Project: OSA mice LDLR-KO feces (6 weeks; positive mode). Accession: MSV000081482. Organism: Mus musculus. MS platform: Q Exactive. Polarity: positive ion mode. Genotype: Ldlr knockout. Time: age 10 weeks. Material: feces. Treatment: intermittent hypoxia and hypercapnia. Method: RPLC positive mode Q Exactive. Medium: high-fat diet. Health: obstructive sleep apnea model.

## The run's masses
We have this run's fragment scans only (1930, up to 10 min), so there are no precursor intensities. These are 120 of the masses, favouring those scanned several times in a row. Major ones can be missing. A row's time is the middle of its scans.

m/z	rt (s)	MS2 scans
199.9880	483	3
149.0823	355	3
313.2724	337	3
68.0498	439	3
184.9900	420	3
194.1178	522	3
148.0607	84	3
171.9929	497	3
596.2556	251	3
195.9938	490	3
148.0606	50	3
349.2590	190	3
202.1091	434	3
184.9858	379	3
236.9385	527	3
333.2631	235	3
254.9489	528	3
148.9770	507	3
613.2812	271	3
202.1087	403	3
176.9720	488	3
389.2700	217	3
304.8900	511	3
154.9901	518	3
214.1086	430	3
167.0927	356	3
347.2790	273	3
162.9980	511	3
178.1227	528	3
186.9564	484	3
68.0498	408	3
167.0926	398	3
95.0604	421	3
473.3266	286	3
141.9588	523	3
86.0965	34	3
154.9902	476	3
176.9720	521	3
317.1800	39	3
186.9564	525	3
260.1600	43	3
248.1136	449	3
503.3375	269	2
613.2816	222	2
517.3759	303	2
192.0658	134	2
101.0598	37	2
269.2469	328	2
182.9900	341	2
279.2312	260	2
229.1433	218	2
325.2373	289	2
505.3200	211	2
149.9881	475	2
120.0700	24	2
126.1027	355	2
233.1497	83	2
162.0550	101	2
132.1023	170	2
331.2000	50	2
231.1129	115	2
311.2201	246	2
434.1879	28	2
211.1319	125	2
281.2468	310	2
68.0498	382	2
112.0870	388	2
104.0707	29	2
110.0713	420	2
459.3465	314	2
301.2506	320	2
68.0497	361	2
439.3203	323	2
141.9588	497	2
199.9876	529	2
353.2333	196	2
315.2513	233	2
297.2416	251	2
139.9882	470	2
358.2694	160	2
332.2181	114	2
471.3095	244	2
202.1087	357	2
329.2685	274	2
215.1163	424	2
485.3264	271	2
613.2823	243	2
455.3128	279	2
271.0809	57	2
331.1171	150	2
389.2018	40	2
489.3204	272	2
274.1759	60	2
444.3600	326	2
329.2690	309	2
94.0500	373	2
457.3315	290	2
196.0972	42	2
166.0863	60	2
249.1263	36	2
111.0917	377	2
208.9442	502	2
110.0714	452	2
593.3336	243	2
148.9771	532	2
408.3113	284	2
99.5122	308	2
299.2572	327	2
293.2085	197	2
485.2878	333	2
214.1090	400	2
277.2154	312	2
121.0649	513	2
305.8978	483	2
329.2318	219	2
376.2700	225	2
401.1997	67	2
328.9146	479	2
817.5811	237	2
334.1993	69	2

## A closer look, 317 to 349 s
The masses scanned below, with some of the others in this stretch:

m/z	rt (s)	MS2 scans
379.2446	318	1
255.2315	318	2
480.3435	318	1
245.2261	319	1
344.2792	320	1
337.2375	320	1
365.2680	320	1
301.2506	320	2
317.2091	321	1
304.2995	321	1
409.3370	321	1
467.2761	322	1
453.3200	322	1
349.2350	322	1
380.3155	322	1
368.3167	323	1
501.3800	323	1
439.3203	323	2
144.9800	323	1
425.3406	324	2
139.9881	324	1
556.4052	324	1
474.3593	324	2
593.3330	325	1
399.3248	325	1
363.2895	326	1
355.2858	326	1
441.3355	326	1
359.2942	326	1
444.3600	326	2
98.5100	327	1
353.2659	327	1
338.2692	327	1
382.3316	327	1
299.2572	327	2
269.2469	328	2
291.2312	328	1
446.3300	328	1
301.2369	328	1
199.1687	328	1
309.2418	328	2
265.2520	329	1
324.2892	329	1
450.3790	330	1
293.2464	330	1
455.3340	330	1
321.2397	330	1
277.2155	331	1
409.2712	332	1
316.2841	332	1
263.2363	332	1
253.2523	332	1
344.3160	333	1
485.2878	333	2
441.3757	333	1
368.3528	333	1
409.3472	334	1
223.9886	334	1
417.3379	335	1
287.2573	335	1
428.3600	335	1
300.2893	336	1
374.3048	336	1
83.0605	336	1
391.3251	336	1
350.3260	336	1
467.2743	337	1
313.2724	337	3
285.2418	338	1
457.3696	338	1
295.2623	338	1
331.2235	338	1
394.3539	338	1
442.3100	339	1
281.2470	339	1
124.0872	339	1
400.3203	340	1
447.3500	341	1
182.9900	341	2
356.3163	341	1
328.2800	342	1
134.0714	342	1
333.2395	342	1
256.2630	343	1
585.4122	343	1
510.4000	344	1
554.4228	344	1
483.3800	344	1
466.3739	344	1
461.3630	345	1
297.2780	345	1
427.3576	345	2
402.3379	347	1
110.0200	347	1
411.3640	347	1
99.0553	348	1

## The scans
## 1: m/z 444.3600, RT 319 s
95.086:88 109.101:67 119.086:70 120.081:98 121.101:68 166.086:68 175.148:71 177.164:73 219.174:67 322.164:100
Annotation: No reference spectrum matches. No formula scored well. Small ions: 120.081 C8H10N+, 119.086 C9H11+, 109.101 C8H13+, 95.086 C7H11+.

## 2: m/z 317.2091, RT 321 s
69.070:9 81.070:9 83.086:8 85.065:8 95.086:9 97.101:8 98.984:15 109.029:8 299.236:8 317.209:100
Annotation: The ion is C20H29O3+. A better scan would help confirm this.
Assigned peaks:
69.070 C5H9+
81.070 C6H9+
83.086 C6H11+
85.065 C5H9O+
95.086 C7H11+
97.101 C7H13+
109.029 C6H5O2+
317.209 precursor
Possible structures for C20H28O3 [M+H]+ (probability):
0.14 hydroxyretinoate, CC(C=CC1=C(C)C(O)CCC1(C)C)=CC=CC(C)=CC(=O)O
0.86 not listed

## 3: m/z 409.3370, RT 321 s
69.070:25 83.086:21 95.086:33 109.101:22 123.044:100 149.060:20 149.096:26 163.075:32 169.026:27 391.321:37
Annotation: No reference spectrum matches. No formula scored well. Small ions: 109.101 C8H13+, 95.086 C7H11+, 83.086 C6H11+, 69.070 C5H9+.

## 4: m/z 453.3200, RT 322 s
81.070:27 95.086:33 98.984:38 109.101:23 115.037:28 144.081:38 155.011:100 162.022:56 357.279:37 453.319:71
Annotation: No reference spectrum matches. No formula scored well. Small ions: 144.081 C10H10N+, 109.101 C8H13+, 95.086 C7H11+, 81.070 C6H9+.

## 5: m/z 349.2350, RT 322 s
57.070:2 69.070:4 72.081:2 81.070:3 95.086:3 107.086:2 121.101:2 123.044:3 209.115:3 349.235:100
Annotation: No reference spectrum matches. No formula scored well. Small ions: 107.086 C8H11+, 95.086 C7H11+, 81.070 C6H9+, 72.081 C4H10N+, 69.070 C5H9+, 57.070 C4H9+.

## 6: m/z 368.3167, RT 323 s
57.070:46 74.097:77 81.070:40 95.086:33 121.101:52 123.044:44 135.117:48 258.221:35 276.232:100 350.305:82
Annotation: Tentative composition C22H42NO3+. The call may need more than this one scan.
Assigned peaks:
57.070 C4H9+
74.097 C4H12N+
81.070 C6H9+
95.086 C7H11+
123.044 C7H7O2+
135.117 C10H15+
350.305 C22H40NO2+ (H2O lost)

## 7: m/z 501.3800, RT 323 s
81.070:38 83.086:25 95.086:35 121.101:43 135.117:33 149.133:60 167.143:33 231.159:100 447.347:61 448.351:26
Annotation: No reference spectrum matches. No formula scored well. Precursor loses 3 H2O to 447.347. Small ions: 149.133 C11H17+, 135.117 C10H15+, 95.086 C7H11+, 83.086 C6H11+, 81.070 C6H9+.

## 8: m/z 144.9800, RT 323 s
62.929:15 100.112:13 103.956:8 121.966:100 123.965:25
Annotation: Likely inorganic or metal-containing ion.

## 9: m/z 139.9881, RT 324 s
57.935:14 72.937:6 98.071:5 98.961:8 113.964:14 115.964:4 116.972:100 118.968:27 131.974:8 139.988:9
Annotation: Likely inorganic or metal-containing ion.

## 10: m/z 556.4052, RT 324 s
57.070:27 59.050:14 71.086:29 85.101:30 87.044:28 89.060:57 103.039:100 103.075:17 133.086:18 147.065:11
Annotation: Likely CCCCCCCCCCCOCCOCCOCCOCCOCCOCCOCCOCC(=O)O or a close isomer (C27H54O10, [M+NH4]+). Likely class: Carboxylic acids and derivatives.
Assigned peaks:
57.070 C4H9+
59.050 C3H7O+
71.086 C5H11+
85.101 C6H13+
87.044 C4H7O2+
89.060 C4H9O2+
103.039 C4H7O3+
103.075 C5H11O2+
133.086 C6H13O3+
147.065 C6H11O4+

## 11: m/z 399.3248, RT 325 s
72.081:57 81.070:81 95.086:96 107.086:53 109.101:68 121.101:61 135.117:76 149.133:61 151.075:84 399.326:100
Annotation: Tentative composition C27H43O2+. A better scan would help confirm this.
Assigned peaks:
81.070 C6H9+
95.086 C7H11+
107.086 C8H11+
109.101 C8H13+
135.117 C10H15+
149.133 C11H17+
151.075 C9H11O2+
399.326 precursor

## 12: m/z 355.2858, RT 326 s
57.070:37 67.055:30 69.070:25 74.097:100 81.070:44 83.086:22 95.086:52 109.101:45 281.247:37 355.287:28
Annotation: Tentative composition C21H39O4+.
Assigned peaks:
57.070 C4H9+
67.055 C5H7+
69.070 C5H9+
81.070 C6H9+
83.086 C6H11+
95.086 C7H11+
109.101 C8H13+
281.247 C18H33O2+ (C3H6O2 lost)
355.287 precursor

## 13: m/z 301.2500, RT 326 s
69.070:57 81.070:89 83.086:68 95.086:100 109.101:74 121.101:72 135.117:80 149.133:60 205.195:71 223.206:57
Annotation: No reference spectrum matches. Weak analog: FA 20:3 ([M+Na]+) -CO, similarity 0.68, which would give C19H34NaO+. Formula candidates: C16H33N2O3+ 0.31. Small ions: 149.133 C11H17+, 135.117 C10H15+, 109.101 C8H13+, 95.086 C7H11+, 83.086 C6H11+, 81.070 C6H9+, 69.070 C5H9+.

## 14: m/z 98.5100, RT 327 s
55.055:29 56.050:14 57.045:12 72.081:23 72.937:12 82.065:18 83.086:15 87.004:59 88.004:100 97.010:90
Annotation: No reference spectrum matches. No formula scored well.

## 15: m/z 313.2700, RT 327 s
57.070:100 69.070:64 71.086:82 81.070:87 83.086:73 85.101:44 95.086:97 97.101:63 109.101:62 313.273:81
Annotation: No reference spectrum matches. No formula scored well. Small ions: 109.101 C8H13+, 97.101 C7H13+, 95.086 C7H11+, 85.101 C6H13+, 83.086 C6H11+, 81.070 C6H9+, 71.086 C5H11+, 69.070 C5H9+, 57.070 C4H9+.

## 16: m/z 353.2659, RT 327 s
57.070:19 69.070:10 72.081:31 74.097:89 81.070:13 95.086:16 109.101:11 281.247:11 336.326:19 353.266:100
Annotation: Tentative composition C21H37O4+. The call may need more than this one scan.

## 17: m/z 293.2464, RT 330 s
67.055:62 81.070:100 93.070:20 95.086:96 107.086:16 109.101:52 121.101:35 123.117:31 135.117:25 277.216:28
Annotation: Tentatively the lipid FA 18:3 methyl ester (C19H32O2, [M+H]+). A better scan would help confirm this.
Assigned peaks:
67.055 C5H7+
81.070 C6H9+
93.070 C7H9+
95.086 C7H11+
107.086 C8H11+
109.101 C8H13+
123.117 C9H15+
135.117 C10H15+
277.216 C18H29O2+ (CH4 lost)

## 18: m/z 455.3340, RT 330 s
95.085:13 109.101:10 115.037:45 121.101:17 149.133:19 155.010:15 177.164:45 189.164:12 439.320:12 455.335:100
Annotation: Likely formula C24H48O6 ([M+Na]+, ion C24H48NaO6+).
Assigned peaks:
95.085 C7H11+
109.101 C8H13+
115.037 C3H8NaO3+
149.133 C11H17+
177.164 C13H21+
189.164 C14H21+
455.335 precursor

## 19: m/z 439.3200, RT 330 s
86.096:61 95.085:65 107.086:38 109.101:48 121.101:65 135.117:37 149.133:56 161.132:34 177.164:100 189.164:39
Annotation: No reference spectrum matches. No formula scored well. Small ions: 161.132 C12H17+, 149.133 C11H17+, 135.117 C10H15+, 109.101 C8H13+, 107.086 C8H11+, 95.085 C7H11+, 86.096 C5H12N+.

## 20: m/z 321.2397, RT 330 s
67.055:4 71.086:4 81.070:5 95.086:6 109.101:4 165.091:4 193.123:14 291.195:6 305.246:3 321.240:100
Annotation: Tentative composition C18H34NaO3+.
Assigned peaks:
67.055 C5H7+
71.086 C5H11+
81.070 C6H9+
95.086 C7H11+
109.101 C8H13+
291.195 C16H28NaO3+ (C2H6 lost)
321.240 precursor
Possible structures for C18H34O3 [M+Na]+ (probability):
0.05 13-oxo-octadecanoic acid, CCCCCC(=O)CCCCCCCCCCCC(=O)O
0.04 10-Oxooctadecanoic acid, CCCCCCCCC(=O)CCCCCCCCC(=O)O
0.03 9-Oxooctadecanoic acid, CCCCCCCCCC(=O)CCCCCCCC(=O)O
0.88 not listed

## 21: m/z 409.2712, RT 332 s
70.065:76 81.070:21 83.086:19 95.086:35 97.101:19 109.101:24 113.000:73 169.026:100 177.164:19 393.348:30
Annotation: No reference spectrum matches. No formula scored well. Small ions: 109.101 C8H13+, 97.101 C7H13+, 95.086 C7H11+, 83.086 C6H11+, 81.070 C6H9+, 70.065 C4H8N+.

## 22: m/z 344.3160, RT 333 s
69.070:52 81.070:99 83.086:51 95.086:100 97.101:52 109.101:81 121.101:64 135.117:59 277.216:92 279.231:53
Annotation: Tentative composition C20H42NO3+.
Assigned peaks:
69.070 C5H9+
81.070 C6H9+
83.086 C6H11+
95.086 C7H11+
97.101 C7H13+
109.101 C8H13+
135.117 C10H15+

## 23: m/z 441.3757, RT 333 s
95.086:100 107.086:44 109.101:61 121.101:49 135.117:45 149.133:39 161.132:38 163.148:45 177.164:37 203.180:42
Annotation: The ion is C30H49O2+. Likely class: Prenol lipids.
Assigned peaks:
95.086 C7H11+
107.086 C8H11+
109.101 C8H13+
135.117 C10H15+
149.133 C11H17+
161.132 C12H17+
163.148 C12H19+
177.164 C13H21+
203.180 C15H23+

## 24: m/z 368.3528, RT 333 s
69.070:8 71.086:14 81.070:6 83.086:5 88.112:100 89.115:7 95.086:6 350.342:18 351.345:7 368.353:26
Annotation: Likely formula C23H45NO2 ([M+H]+, ion C23H46NO2+).
Assigned peaks:
69.070 C5H9+
71.086 C5H11+
81.070 C6H9+
83.086 C6H11+
88.112 C5H14N+
95.086 C7H11+
350.342 C23H44NO+ (H2O lost)
368.353 precursor

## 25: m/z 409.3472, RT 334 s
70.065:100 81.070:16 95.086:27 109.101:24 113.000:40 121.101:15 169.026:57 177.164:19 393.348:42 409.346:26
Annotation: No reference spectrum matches. No formula scored well. Small ions: 109.101 C8H13+, 95.086 C7H11+, 81.070 C6H9+, 70.065 C4H8N+.

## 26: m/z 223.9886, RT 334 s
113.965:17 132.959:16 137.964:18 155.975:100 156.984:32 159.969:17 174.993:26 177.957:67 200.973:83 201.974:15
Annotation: Likely inorganic or metal-containing ion.

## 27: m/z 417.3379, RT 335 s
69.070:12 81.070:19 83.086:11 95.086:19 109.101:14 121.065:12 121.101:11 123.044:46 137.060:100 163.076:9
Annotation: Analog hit: Vitamin D3 | C=C1CCC(O)CC1=CC=C1CCCC2(C)C1CCC2C(C)CCCC(C)C | [M+H]+ | delta +31.9898 | +O2. Likely C27H44O3, observed as [M+H]+. The formula is firmer than the structure.
Assigned peaks:
69.070 C5H9+
81.070 C6H9+
83.086 C6H11+
95.086 C7H11+
109.101 C8H13+
123.044 C7H7O2+
137.060 C8H9O2+
163.076 C10H11O2+

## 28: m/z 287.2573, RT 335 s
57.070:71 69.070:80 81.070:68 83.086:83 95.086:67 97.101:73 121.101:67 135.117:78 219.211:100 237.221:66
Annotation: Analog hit: 16-hydroxypalmitic acid | O=C(O)CCCCCCCCCCCCCCCO | [M+H]+ | delta +14.0157 | +CH2. That gives C17H34O3 ([M+H]+). Probably one more CH2 (methylated form or homolog); the site is not known.
Assigned peaks:
57.070 C4H9+
69.070 C5H9+
81.070 C6H9+
83.086 C6H11+
95.086 C7H11+
97.101 C7H13+
135.117 C10H15+
219.211 C16H27+
237.221 C16H29O+

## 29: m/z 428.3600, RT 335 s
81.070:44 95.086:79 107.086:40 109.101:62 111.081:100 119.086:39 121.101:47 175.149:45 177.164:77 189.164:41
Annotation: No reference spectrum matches. Formula candidates: C27H46N3O+ 0.57. If right, neutral C27H45N3O, [M+H]+. Under C27H46N3O+: fragment formulas: 189.164 C14H21+, 177.164 C13H21+, 175.149 C13H19+, 119.086 C9H11+, 111.081 C7H11O+, 109.101 C8H13+, 107.086 C8H11+, 95.086 C7H11+, 81.070 C6H9+.

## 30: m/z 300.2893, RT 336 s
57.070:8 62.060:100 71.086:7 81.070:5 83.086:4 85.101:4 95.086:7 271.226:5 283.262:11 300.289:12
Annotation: Neutral formula C18H37NO2 ([M+H]+); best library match Palmitoylethanolamide, SMILES C(CO)NC(=O)CCCCCCCCCCCCCCC. In shorthand, NAE 16:0. Branching and double-bond position are not determined by this spectrum. Compound class: Organic acids and derivatives > Carboximidic acids and derivatives.
Assigned peaks:
57.070 C4H9+
62.060 C2H8NO+
71.086 C5H11+
81.070 C6H9+
83.086 C6H11+
85.101 C6H13+
95.086 C7H11+
283.262 C18H35O2+ (NH3 lost)
300.289 precursor

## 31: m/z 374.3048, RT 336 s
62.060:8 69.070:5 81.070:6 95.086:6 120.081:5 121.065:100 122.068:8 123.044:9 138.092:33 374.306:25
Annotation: The ion is C24H40NO2+. Likely class: Phenols.
Assigned peaks:
62.060 C2H8NO+
69.070 C5H9+
81.070 C6H9+
95.086 C7H11+
120.081 C8H10N+
121.065 C8H9O+
123.044 C7H7O2+
138.092 C8H12NO+
374.306 precursor

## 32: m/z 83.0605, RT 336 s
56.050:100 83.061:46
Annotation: Likely formula C4H6N2 ([M+H]+, ion C4H7N2+).
Assigned peaks:
56.050 C3H6N+ (HCN lost)
83.061 precursor
Possible structures for C4H6N2 [M+H]+ (probability):
0.39 Fomepizole, Cc1cn[nH]c1
0.09 4-methylimidazole, Cc1cnc[nH]1
0.52 not listed

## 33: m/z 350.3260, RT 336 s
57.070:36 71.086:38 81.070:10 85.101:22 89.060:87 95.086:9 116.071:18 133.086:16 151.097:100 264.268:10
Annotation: [M+NH4]+ of C19H40O4; a weak lead is 2-[2-(2-tridecoxyethoxy)ethoxy]ethanol, CCCCCCCCCCCCCOCCOCCOCCO or something close to it. Likely class: Organooxygen compounds.
Assigned peaks:
57.070 C4H9+
71.086 C5H11+
81.070 C6H9+
85.101 C6H13+
95.086 C7H11+
151.097 C6H15O4+
264.268 C18H34N+

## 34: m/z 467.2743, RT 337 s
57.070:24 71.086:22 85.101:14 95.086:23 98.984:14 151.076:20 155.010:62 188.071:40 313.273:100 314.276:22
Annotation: Tentative composition C22H44O8P+.
Assigned peaks:
57.070 C4H9+
71.086 C5H11+
85.101 C6H13+
95.086 C7H11+
98.984 H4O4P+
151.076 C9H11O2+
155.010 C3H8O5P+
313.273 C19H37O3+

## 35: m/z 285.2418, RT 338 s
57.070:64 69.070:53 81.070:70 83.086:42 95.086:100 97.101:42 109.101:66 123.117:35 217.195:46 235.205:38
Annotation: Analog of Methyl 12-hydroxyoctadecanoate (CCCCCCC(O)CCCCCCCCCCC(=O)OC); mass difference -30.0470, -C2H6. Ion C17H33O3+, neutral C17H32O3. The scaffold is a hypothesis.
Assigned peaks:
57.070 C4H9+
69.070 C5H9+
81.070 C6H9+
83.086 C6H11+
95.086 C7H11+
97.101 C7H13+
109.101 C8H13+
123.117 C9H15+
217.195 C16H25+
235.205 C16H27O+

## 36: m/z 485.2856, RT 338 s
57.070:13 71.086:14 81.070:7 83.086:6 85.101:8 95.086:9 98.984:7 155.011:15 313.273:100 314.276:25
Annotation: C22H45O9P, [M+H]+: LPG 16:0 or an isomer (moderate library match). The spectrum gives chain length, not branching or attachment site. Belongs to lysophosphatidylglycerol.
Assigned peaks:
155.011 C3H8O5P+
313.273 C19H37O3+

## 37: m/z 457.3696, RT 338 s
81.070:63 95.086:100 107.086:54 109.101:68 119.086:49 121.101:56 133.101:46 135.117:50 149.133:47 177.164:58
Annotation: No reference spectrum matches. No formula scored well. Small ions: 149.133 C11H17+, 135.117 C10H15+, 133.101 C10H13+, 119.086 C9H11+, 109.101 C8H13+, 107.086 C8H11+, 95.086 C7H11+, 81.070 C6H9+.

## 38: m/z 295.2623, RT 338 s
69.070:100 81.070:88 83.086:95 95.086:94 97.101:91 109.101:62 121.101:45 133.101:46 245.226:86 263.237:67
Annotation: Tentatively the lipid FA 18:1;O methyl ester (C19H36O3, [M+H-H2O]+).
Assigned peaks:
69.070 C5H9+
81.070 C6H9+
83.086 C6H11+
95.086 C7H11+
97.101 C7H13+
109.101 C8H13+
133.101 C10H13+
245.226 C18H29+
263.237 C18H31O+ (CH4O lost)

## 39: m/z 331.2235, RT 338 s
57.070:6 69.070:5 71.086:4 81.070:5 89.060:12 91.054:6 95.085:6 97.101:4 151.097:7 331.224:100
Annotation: Elutes with scan 28, and together they fit one molecule, C17H34O3, as [M+H]+ there and [M+2Na-H]+ here. Going by this scan only: The ion is C19H32NaO3+. This ion alone may not settle the call.
Assigned peaks:
57.070 C4H9+
69.070 C5H9+
71.086 C5H11+
81.070 C6H9+
91.054 C7H7+
95.085 C7H11+
97.101 C7H13+
331.224 precursor

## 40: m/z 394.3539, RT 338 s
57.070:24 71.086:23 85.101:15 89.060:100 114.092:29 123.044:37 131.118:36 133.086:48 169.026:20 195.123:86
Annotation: The ion is C21H48NO5+. Likely class: Organooxygen compounds. A better scan would help confirm this.
Assigned peaks:
57.070 C4H9+
71.086 C5H11+
85.101 C6H13+
195.123 C8H19O5+

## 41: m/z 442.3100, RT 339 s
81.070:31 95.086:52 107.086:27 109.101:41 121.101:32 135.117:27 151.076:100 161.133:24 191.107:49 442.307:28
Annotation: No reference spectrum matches. No formula scored well. Small ions: 161.133 C12H17+, 135.117 C10H15+, 109.101 C8H13+, 107.086 C8H11+, 95.086 C7H11+, 81.070 C6H9+.

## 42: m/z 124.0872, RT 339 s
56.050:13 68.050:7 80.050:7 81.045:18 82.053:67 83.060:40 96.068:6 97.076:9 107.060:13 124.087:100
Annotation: The ion is C6H10N3+.
Assigned peaks:
56.050 C3H6N+ (C3H4N2 lost)
68.050 C4H6N+ (C2H4N2 lost)
80.050 C5H6N+ (CH4N2 lost)
81.045 C4H5N2+ (C2H5N lost)
83.060 C4H7N2+ (C2H3N lost)
97.076 C5H9N2+ (HCN lost)
107.060 C6H7N2+ (NH3 lost)
124.087 precursor

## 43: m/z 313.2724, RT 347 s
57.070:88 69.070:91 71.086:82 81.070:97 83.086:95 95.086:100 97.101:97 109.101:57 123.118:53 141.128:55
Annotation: Appears at about the same time as scan 38, and together they fit one molecule, C19H36O3, as [M+H-H2O]+ there and [M+H]+ here. That would make the ion C19H37O3+.
Assigned peaks:
57.070 C4H9+
69.070 C5H9+
71.086 C5H11+
81.070 C6H9+
83.086 C6H11+
95.086 C7H11+
97.101 C7H13+
109.101 C8H13+
141.128 C9H17O+

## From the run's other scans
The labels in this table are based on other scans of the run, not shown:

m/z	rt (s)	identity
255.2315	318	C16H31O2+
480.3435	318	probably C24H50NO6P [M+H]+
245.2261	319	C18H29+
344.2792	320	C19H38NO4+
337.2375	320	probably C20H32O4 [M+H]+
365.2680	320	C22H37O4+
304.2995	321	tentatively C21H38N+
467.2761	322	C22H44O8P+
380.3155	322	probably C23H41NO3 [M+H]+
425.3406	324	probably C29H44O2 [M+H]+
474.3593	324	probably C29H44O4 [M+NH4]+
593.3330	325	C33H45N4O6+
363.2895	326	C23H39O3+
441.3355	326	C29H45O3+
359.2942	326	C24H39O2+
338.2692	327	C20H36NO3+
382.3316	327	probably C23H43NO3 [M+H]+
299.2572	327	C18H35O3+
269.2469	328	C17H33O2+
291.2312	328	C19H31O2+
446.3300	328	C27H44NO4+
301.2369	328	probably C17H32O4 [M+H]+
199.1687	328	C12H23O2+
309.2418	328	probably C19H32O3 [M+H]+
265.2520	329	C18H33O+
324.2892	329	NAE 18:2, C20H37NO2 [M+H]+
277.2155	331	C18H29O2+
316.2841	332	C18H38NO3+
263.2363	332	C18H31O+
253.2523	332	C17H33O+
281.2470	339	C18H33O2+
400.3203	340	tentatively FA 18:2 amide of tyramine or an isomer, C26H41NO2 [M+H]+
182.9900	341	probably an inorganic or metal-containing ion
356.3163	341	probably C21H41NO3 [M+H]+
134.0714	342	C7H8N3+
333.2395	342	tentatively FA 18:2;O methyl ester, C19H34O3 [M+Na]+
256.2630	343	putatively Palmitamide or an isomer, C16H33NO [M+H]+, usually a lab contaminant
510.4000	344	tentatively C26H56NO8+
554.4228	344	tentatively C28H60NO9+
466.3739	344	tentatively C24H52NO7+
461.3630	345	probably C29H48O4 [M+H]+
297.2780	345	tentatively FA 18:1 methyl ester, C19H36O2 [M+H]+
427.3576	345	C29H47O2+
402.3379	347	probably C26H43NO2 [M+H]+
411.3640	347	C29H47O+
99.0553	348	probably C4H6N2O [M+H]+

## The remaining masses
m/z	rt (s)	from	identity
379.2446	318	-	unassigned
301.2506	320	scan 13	unassigned
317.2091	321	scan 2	probably C20H29O3+
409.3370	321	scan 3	unassigned
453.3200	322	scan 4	unassigned
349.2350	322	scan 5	unassigned
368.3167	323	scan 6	tentatively C22H42NO3+
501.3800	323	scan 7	unassigned
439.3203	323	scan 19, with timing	probably [M+H-H2O]+ of the molecule that gives 474.3593 (C29H44O4)
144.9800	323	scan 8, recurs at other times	probably an inorganic or metal-containing ion (perhaps background, or a peak's tail)
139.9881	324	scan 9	probably an inorganic or metal-containing ion
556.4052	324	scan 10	likely CCCCCCCCCCCOCCOCCOCCOCCOCCOCCOCCOCC(=O)O or an isomer, C27H54O10 [M+NH4]+, usually a lab contaminant
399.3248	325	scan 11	tentatively C27H43O2+
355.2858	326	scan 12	tentatively C21H39O4+
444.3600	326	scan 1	unassigned
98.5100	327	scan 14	unassigned
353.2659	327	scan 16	tentatively C21H37O4+
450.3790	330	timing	probably [M+NH4]+ of the molecule that gives 455.3340 (C24H48O6)
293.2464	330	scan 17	tentatively FA 18:3 methyl ester, C19H32O2 [M+H]+
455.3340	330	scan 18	probably C24H48O6 [M+Na]+
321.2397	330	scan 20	tentatively C18H34NaO3+
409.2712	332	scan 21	unassigned
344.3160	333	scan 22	tentatively C20H42NO3+
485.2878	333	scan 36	tentatively LPG 16:0 or an isomer, C22H45O9P [M+H]+
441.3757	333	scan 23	C30H49O2+
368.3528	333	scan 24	probably C23H45NO2 [M+H]+
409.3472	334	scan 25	unassigned
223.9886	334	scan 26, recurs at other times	probably an inorganic or metal-containing ion (perhaps background, or a peak's tail)
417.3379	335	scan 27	probably C27H44O3 [M+H]+
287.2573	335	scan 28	probably C17H34O3 [M+H]+
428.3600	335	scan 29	unassigned
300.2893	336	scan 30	putatively Palmitoylethanolamide or an isomer, C18H37NO2 [M+H]+
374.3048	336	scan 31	C24H40NO2+
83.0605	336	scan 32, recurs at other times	probably C4H6N2 [M+H]+ (perhaps background, or a peak's tail)
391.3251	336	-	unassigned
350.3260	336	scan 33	tentatively 2-[2-(2-tridecoxyethoxy)ethoxy]ethanol or an isomer, C19H40O4 [M+NH4]+, usually a lab contaminant
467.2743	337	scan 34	tentatively C22H44O8P+
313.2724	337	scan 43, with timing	probably [M+H]+ of the molecule that gives 295.2623 (tentatively FA 18:1;O methyl ester)
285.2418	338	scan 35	C17H33O3+
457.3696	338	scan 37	unassigned
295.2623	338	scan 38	tentatively FA 18:1;O methyl ester, C19H36O3 [M+H-H2O]+
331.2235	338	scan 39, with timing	probably C19H32NaO3+, though it may just be [M+2Na-H]+ of the molecule that gives 287.2573 (C17H34O3)
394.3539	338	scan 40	probably C21H48NO5+
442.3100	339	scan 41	unassigned
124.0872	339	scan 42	C6H10N3+
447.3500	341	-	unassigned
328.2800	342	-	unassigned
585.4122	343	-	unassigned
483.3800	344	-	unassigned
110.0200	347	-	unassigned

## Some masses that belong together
- At 324 s, 2 masses probably come from one molecule, C29H44O4: 474.3593 [M+NH4]+ and 439.3203 [M+H-H2O]+.
- At 330 s, 2 masses probably come from one molecule, C24H48O6: 455.3340 [M+Na]+ and 450.3790 [M+NH4]+.
- At 338 s, 2 masses probably come from one molecule, tentatively FA 18:1;O methyl ester (C19H36O3): 295.2623 [M+H-H2O]+ and 313.2724 [M+H]+.